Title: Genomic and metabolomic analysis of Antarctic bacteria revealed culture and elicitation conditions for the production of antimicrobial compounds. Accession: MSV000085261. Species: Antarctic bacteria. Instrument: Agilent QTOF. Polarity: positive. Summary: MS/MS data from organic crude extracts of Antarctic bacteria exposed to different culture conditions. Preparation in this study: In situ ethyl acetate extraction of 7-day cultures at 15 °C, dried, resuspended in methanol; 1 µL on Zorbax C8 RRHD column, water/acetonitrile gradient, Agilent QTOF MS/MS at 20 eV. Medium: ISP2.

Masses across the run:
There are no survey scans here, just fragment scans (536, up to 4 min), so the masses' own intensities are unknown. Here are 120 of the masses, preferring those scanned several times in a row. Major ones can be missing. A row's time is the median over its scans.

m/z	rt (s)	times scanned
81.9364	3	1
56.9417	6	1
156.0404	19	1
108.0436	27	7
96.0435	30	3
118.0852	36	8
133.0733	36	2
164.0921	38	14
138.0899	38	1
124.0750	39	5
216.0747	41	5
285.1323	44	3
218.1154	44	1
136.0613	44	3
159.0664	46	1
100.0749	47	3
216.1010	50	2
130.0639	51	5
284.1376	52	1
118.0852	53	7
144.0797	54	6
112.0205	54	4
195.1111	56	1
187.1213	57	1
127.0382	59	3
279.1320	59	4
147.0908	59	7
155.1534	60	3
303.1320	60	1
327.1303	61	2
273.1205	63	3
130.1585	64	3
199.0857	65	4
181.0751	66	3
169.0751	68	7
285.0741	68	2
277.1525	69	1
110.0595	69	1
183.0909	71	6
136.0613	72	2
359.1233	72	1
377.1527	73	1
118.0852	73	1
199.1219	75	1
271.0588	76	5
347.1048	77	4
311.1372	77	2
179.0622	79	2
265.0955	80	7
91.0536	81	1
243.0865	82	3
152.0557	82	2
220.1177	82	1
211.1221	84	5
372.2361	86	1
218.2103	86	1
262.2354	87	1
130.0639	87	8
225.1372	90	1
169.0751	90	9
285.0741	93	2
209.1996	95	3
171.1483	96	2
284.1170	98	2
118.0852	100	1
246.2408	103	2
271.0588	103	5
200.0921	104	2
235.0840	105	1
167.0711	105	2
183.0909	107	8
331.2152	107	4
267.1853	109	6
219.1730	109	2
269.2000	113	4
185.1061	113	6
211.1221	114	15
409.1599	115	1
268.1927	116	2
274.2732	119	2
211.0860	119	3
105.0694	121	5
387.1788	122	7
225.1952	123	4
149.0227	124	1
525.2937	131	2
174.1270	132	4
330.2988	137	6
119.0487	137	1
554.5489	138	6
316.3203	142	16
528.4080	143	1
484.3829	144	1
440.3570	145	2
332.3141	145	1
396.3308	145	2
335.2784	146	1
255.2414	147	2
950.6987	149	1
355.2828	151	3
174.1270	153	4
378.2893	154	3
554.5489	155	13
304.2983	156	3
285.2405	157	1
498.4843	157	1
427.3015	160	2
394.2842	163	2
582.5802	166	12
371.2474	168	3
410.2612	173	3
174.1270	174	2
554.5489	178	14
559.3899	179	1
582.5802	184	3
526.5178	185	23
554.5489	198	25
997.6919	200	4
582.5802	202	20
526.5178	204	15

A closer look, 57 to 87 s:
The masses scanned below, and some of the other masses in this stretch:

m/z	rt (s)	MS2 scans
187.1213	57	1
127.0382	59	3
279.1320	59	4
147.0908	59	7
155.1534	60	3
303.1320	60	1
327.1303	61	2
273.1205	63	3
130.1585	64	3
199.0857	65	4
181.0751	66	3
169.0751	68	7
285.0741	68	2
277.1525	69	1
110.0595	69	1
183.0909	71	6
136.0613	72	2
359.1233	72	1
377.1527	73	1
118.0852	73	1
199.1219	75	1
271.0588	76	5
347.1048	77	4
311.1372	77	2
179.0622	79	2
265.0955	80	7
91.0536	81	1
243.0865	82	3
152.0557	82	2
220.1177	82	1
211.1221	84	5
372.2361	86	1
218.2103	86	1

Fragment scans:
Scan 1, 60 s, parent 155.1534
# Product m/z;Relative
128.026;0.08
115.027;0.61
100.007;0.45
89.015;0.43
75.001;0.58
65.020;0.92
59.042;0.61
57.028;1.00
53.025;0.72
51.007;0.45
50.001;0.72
Best ion formula, uncertain: C9H19N2+. A better scan would help confirm this. Some main peaks are unassigned, so the spectrum may be mixed.

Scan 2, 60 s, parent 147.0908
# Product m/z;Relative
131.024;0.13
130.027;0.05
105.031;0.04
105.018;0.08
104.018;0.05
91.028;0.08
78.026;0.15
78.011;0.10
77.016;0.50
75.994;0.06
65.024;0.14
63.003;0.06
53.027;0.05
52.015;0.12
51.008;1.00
Best ion formula, uncertain: C9H11N2+. Another ion of the same compound would help confirm this. Some main peaks are unassigned, so the spectrum may be mixed.

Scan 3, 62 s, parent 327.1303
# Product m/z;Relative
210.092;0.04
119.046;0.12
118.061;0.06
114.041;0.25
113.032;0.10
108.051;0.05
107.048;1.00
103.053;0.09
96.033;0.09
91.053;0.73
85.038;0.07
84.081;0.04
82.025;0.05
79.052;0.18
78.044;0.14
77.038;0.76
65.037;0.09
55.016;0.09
Likely O=C1NC(Cc2ccc(O)cc2)C(=O)NC1Cc1ccc(O)cc1 or a close isomer (C18H18N2O4, [M+H]+). Class: Carboxylic acids and derivatives.
Annotated peaks:
- 77.038 C6H5+
- 79.052 C6H7+
- 84.081 C5H10N+
- 91.053 C7H7+
- 103.053 C8H7+
- 107.048 C7H7O+
- 119.046 C3H7N2O3+
- 210.092 C14H12NO+

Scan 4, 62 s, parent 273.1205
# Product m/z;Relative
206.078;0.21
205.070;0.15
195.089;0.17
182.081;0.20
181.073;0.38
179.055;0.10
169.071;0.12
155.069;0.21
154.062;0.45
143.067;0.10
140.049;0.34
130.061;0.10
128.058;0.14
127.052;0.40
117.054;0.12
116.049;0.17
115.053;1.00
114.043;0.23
Likely formula C15H16N2O3 ([M+H]+, ion C15H17N2O3+).
Ranked candidates for C15H16N2O3 [M+H]+:
- OCC(O)C(O)Cc1nccc2c1[nH]c1ccccc12 (in silico), p=0.11
- 4-(9H-Pyrido[3,4-b]indol-1-yl)-1,2,4-butanetriol, OCC(O)CC(O)c1nccc2c1[nH]c1ccccc12, p=0.03
- something else, p=0.86
Annotated peaks:
- 115.053 C9H7+
- 116.049 C8H6N+
- 117.054 C5H9O3+
- 140.049 C10H6N+
- 155.069 C8H11O3+
- 182.081 C9H12NO3+ (loss of C6H5N)
- 195.089 C13H11N2+ (loss of C2H6O3)

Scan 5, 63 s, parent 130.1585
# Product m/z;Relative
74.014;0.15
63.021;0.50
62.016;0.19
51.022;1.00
Composition C8H20N+; not identified further.

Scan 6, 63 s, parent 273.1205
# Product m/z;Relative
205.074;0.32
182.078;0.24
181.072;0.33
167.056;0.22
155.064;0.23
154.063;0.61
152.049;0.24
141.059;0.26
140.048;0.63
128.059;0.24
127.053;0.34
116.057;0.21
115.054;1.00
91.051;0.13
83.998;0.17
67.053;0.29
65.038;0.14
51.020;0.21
Likely formula C15H16N2O3 ([M+H]+, ion C15H17N2O3+).
Ranked candidates for C15H16N2O3 [M+H]+:
- OCC(O)C(O)Cc1nccc2c1[nH]c1ccccc12 (in silico), p=0.11
- 4-(9H-Pyrido[3,4-b]indol-1-yl)-1,2,4-butanetriol, OCC(O)CC(O)c1nccc2c1[nH]c1ccccc12, p=0.03
- something else, p=0.86
Annotated peaks:
- 65.038 C5H5+
- 67.053 C5H7+
- 91.051 C2H7N2O2+
- 115.054 C9H7+
- 127.053 C10H7+
- 140.048 C10H6N+
- 152.049 C11H6N+
- 154.063 C11H8N+
- 205.074 C14H9N2+

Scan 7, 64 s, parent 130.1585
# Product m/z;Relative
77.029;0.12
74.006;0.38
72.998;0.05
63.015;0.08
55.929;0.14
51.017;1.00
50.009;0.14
Best ion formula, uncertain: C8H20N+. Some main peaks are unassigned, so the spectrum may be mixed.

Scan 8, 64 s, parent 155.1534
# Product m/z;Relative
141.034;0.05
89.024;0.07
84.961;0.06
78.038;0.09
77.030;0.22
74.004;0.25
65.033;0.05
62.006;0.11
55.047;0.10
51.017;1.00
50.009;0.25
Composition C9H19N2+; not identified further. A better scan would help confirm this. Some main peaks are unassigned, so the spectrum may be mixed.

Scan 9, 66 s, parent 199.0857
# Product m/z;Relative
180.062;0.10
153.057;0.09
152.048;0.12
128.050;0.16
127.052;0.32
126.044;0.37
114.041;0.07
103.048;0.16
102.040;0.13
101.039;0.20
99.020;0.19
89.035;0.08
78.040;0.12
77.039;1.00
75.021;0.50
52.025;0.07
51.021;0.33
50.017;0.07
Composition C12H11N2O+; not identified further. Another ion of the same compound would help confirm this. Some main peaks are unassigned, so the spectrum may be mixed.

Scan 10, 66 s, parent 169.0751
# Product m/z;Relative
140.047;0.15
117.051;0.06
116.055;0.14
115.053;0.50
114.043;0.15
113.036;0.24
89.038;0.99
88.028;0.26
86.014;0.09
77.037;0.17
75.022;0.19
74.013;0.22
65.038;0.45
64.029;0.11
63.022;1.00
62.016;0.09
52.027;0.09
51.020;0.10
Tentatively Norharman, c1ccc2c(c1)[nH]c1cnccc12 (C11H8N2, [M+H]+).
Ranked candidates for C11H8N2 [M+H]+:
- Norharman, c1ccc2c(c1)[nH]c1cnccc12, p=0.53
- C1=Cc2c[nH]c3cccc(c23)C=N1, p=0.04
- something else, p=0.43
Annotated peaks:
- 63.022 C5H3+
- 65.038 C5H5+
- 77.037 C6H5+ (loss of C5H4N2)
- 89.038 C7H5+ (loss of C4H4N2)
- 115.053 C9H7+ (loss of C2H2N2)

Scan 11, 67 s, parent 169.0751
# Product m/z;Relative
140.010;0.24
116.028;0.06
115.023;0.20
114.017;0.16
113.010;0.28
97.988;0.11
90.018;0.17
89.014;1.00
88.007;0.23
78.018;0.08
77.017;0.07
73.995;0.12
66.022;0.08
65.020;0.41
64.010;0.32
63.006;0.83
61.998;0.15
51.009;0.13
Composition C11H9N2+; not identified further. A better scan would help confirm this. Some main peaks are unassigned, so the spectrum may be mixed.

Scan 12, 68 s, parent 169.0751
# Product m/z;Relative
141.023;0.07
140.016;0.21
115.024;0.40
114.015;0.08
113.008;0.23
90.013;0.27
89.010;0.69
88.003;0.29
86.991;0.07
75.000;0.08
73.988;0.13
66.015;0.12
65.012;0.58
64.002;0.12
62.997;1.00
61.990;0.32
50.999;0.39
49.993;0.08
Composition C11H9N2+; not identified further. A better scan would help confirm this. Some main peaks are unassigned, so the spectrum may be mixed.

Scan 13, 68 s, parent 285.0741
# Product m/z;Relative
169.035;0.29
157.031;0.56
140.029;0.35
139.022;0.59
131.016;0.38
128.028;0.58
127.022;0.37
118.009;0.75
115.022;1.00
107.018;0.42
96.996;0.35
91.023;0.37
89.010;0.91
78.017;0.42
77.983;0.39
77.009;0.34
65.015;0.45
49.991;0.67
Composition C16H13O5+; not identified further. A better scan would help confirm this. Some main peaks are unassigned, so the spectrum may be mixed.

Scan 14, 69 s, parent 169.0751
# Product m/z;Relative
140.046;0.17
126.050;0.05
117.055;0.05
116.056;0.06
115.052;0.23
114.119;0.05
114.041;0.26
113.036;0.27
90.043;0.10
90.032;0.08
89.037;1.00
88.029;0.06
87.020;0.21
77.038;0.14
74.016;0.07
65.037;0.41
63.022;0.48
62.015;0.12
Likely formula C11H8N2 ([M+H]+, ion C11H9N2+). A better scan would help confirm this.
Ranked candidates for C11H8N2 [M+H]+:
- Norharman, c1ccc2c(c1)[nH]c1cnccc12, p=0.18
- C1=Cc2c[nH]c3cccc(c23)C=N1, p=0.07
- something else, p=0.75
Annotated peaks:
- 63.022 C5H3+
- 65.037 C5H5+
- 77.038 C6H5+ (loss of C5H4N2)
- 89.037 C7H5+ (loss of C4H4N2)
- 90.032 C6H4N+ (loss of C5H5N)

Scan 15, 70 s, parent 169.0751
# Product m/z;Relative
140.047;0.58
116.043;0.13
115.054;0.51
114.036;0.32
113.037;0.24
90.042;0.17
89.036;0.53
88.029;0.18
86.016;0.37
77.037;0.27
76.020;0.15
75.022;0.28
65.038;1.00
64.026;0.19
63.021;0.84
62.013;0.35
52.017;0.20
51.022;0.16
Tentatively Norharman, c1ccc2c(c1)[nH]c1cnccc12 (C11H8N2, [M+H]+).
Ranked candidates for C11H8N2 [M+H]+:
- Norharman, c1ccc2c(c1)[nH]c1cnccc12, p=0.51
- C1=Cc2c[nH]c3cccc(c23)C=N1, p=0.04
- something else, p=0.45
Annotated peaks:
- 51.022 C4H3+
- 52.017 C3H2N+
- 63.021 C5H3+
- 65.038 C5H5+
- 77.037 C6H5+ (loss of C5H4N2)
- 113.037 C9H5+ (loss of C2H4N2)
- 115.054 C9H7+ (loss of C2H2N2)

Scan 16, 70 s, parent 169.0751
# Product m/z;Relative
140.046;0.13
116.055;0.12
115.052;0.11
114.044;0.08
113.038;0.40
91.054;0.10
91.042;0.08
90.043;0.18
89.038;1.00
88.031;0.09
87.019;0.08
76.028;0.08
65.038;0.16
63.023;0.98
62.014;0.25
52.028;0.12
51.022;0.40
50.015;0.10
Tentatively Norharman, c1ccc2c(c1)[nH]c1cnccc12 (C11H8N2, [M+H]+).
Ranked candidates for C11H8N2 [M+H]+:
- Norharman, c1ccc2c(c1)[nH]c1cnccc12, p=0.52
- C1=Cc2c[nH]c3cccc(c23)C=N1, p=0.04
- something else, p=0.44
Annotated peaks:
- 51.022 C4H3+
- 63.023 C5H3+
- 65.038 C5H5+
- 89.038 C7H5+ (loss of C4H4N2)
- 91.054 C7H7+ (loss of C4H2N2)
- 113.038 C9H5+ (loss of C2H4N2)

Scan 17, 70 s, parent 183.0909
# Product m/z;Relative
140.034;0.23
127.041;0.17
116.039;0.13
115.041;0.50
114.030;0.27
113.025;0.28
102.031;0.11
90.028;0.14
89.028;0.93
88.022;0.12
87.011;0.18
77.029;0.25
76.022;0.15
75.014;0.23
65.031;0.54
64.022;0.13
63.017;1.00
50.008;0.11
Best ion formula, uncertain: C12H11N2+. A better scan would help confirm this. Some main peaks are unassigned, so the spectrum may be mixed.

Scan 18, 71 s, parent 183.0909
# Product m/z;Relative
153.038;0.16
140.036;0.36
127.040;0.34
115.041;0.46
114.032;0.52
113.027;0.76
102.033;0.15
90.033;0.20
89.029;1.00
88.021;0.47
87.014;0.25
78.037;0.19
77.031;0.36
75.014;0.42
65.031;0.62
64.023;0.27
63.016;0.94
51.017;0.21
Best ion formula, uncertain: C12H11N2+. A better scan would help confirm this. Some main peaks are unassigned, so the spectrum may be mixed.

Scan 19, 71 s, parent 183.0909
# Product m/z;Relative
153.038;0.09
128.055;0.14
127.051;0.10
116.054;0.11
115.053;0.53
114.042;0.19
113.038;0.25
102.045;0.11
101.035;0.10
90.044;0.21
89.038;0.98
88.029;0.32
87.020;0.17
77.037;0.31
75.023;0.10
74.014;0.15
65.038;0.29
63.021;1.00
Tentatively Harman, Cc1nccc2c1[nH]c1ccccc12 (C12H10N2, [M+H]+).
Ranked candidates for C12H10N2 [M+H]+:
- Harman, Cc1nccc2c1[nH]c1ccccc12, p=0.53
- Marinoquinoline A, Cc1nc2ccccc2c2cc[nH]c12, p=0.03
- something else, p=0.44
Annotated peaks:
- 63.021 C5H3+
- 65.038 C5H5+
- 77.037 C6H5+
- 89.038 C7H5+ (loss of C5H6N2)
- 113.038 C9H5+ (loss of C3H6N2)
- 115.053 C9H7+ (loss of C3H4N2)

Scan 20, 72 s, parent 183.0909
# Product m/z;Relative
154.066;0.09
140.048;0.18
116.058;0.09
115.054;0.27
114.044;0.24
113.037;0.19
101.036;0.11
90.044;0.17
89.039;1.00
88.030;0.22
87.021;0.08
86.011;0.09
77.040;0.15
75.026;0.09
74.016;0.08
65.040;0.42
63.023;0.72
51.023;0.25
Tentatively Harman, Cc1nccc2c1[nH]c1ccccc12 (C12H10N2, [M+H]+).
Ranked candidates for C12H10N2 [M+H]+:
- Harman, Cc1nccc2c1[nH]c1ccccc12, p=0.53
- Marinoquinoline A, Cc1nc2ccccc2c2cc[nH]c12, p=0.03
- something else, p=0.44
Annotated peaks:
- 51.023 C4H3+
- 63.023 C5H3+
- 65.040 C5H5+
- 89.039 C7H5+ (loss of C5H6N2)
- 113.037 C9H5+ (loss of C3H6N2)
- 115.054 C9H7+ (loss of C3H4N2)
- 140.048 C10H6N+ (loss of C2H5N)
- 154.066 C11H8N+ (loss of CH3N)

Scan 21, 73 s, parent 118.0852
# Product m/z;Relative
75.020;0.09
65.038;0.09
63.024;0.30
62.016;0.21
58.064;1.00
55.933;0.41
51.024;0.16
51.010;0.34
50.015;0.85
Best ion formula, uncertain: C5H12NO2+.
Annotated peaks:
- 51.024 C4H3+
- 58.064 C3H8N+ (loss of C2H4O2)
- 65.038 C5H5+ (loss of 2 H2O + NH3)

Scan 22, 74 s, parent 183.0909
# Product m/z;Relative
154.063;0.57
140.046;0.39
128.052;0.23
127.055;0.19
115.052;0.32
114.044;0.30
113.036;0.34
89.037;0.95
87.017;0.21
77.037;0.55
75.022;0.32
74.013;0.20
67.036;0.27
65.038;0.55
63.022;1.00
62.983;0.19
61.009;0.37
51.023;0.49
Likely formula C12H10N2 ([M+H]+, ion C12H11N2+). A better scan would help confirm this.
Annotated peaks:
- 51.023 C4H3+
- 63.022 C5H3+
- 65.038 C5H5+
- 77.037 C6H5+
- 89.037 C7H5+ (loss of C5H6N2)
- 127.055 C10H7+ (loss of C2H4N2)
- 154.063 C11H8N+ (loss of CH3N)

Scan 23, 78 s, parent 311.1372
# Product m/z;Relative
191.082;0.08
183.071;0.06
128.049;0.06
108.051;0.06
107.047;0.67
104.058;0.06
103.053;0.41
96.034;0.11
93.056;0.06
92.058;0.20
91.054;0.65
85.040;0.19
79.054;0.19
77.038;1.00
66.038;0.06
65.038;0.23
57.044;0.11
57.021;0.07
[M+H]+ of C18H18N2O3; a weak lead is cyclo(L-Tyr-Phe), O=C1NC(Cc2ccc(O)cc2)C(=O)NC1Cc1ccccc1 or something close to it. Class: Carboxylic acids and derivatives.
Ranked candidates for C18H18N2O3 [M+H]+:
- cyclo(L-Tyr-Phe), O=C1NC(Cc2ccc(O)cc2)C(=O)NC1Cc1ccccc1, p=0.33
- something else, p=0.67
Annotated peaks:
- 57.044 C2H5N2+
- 65.038 C5H5+
- 77.038 C6H5+
- 79.054 C6H7+
- 85.040 C3H5N2O+
- 91.054 C7H7+
- 103.053 C8H7+
- 107.047 C7H7O+
- 128.049 C9H6N+
- 191.082 C10H11N2O2+

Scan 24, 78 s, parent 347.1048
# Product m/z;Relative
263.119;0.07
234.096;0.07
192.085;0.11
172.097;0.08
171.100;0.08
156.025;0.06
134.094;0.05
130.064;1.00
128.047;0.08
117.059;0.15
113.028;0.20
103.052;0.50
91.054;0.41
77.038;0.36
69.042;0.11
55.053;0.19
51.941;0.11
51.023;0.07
By mass alone: 91.054 C7H7+, 55.053 C4H7+, 51.023 C4H3+. Possible markers: 91.054 (benzyl or tropylium).

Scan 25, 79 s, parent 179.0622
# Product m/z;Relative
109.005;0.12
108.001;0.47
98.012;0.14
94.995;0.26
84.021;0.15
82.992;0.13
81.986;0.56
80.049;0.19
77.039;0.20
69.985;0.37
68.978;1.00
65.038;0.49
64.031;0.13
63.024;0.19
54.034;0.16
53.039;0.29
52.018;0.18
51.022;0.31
Best ion formula, uncertain: C9H11N2S+.
Annotated peaks:
- 51.022 C4H3+
- 52.018 C3H2N+
- 53.039 C4H5+
- 54.034 C3H4N+
- 63.024 C5H3+
- 65.038 C5H5+
- 68.978 C3HS+
- 77.039 C6H5+
- 80.049 C5H6N+ (loss of C4H5NS)
- 94.995 C5H3S+ (loss of C4H8N2)

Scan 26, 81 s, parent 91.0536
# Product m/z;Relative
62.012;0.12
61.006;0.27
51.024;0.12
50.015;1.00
Composition C7H7+; not identified further. A better scan would help confirm this.

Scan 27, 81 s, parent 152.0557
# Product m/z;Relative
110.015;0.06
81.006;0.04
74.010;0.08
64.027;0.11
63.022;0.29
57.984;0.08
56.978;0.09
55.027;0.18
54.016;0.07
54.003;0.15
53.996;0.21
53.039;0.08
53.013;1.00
Composition C5H6N5O+; not identified further. A better scan would help confirm this.
Annotated peaks:
- 53.013 C2HN2+ (loss of C3H5N3O)
- 53.996 C2NO+ (loss of C3H6N4)

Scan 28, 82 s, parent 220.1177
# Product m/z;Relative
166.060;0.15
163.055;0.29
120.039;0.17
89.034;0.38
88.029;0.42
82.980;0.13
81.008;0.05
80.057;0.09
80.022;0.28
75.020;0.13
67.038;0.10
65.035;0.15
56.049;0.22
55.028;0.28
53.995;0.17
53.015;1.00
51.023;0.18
Best ion formula, uncertain: C10H14N5O+. A better scan would help confirm this. Some main peaks are unassigned, so the spectrum may be mixed.

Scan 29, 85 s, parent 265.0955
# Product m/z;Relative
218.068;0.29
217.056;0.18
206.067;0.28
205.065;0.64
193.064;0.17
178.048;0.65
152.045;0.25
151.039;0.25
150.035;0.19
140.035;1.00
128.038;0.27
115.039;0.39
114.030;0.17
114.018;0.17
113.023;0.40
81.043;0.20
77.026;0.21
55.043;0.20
Composition C16H13N2O2+; not identified further. A better scan would help confirm this. Some main peaks are unassigned, so the spectrum may be mixed.

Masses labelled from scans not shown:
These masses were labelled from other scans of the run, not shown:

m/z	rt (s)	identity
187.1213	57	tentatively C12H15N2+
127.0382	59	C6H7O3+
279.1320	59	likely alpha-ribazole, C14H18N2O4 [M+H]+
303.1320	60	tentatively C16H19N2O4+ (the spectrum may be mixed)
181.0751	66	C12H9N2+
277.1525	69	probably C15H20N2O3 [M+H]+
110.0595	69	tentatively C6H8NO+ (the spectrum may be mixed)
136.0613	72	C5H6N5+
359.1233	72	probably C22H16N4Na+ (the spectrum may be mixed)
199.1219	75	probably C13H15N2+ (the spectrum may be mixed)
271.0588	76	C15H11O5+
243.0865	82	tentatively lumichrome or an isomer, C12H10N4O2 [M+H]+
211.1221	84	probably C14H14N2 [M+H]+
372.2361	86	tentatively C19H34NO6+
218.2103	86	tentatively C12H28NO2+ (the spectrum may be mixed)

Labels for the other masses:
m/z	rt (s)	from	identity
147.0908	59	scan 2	tentatively C9H11N2+ (the spectrum may be mixed)
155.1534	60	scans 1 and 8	tentatively C9H19N2+ (the spectrum may be mixed)
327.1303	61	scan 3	likely O=C1NC(Cc2ccc(O)cc2)C(=O)NC1Cc1ccc(O)cc1 or an isomer, C18H18N2O4 [M+H]+
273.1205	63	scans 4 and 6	probably C15H16N2O3 [M+H]+
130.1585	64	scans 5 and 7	probably C8H20N+
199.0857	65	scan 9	probably C12H11N2O+ (the spectrum may be mixed)
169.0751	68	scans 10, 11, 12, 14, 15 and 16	tentatively Norharman, C11H8N2 [M+H]+
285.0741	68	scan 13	probably C16H13O5+ (the spectrum may be mixed)
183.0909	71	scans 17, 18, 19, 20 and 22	tentatively Harman, C12H10N2 [M+H]+
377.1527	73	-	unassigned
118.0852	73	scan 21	tentatively C5H12NO2+
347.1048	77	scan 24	unassigned
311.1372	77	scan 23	tentatively cyclo(L-Tyr-Phe) or an isomer, C18H18N2O3 [M+H]+
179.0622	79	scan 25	tentatively C9H11N2S+
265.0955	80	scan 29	probably C16H13N2O2+ (the spectrum may be mixed)
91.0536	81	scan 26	probably C7H7+
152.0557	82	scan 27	probably C5H6N5O+
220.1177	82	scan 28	tentatively C10H14N5O+ (the spectrum may be mixed)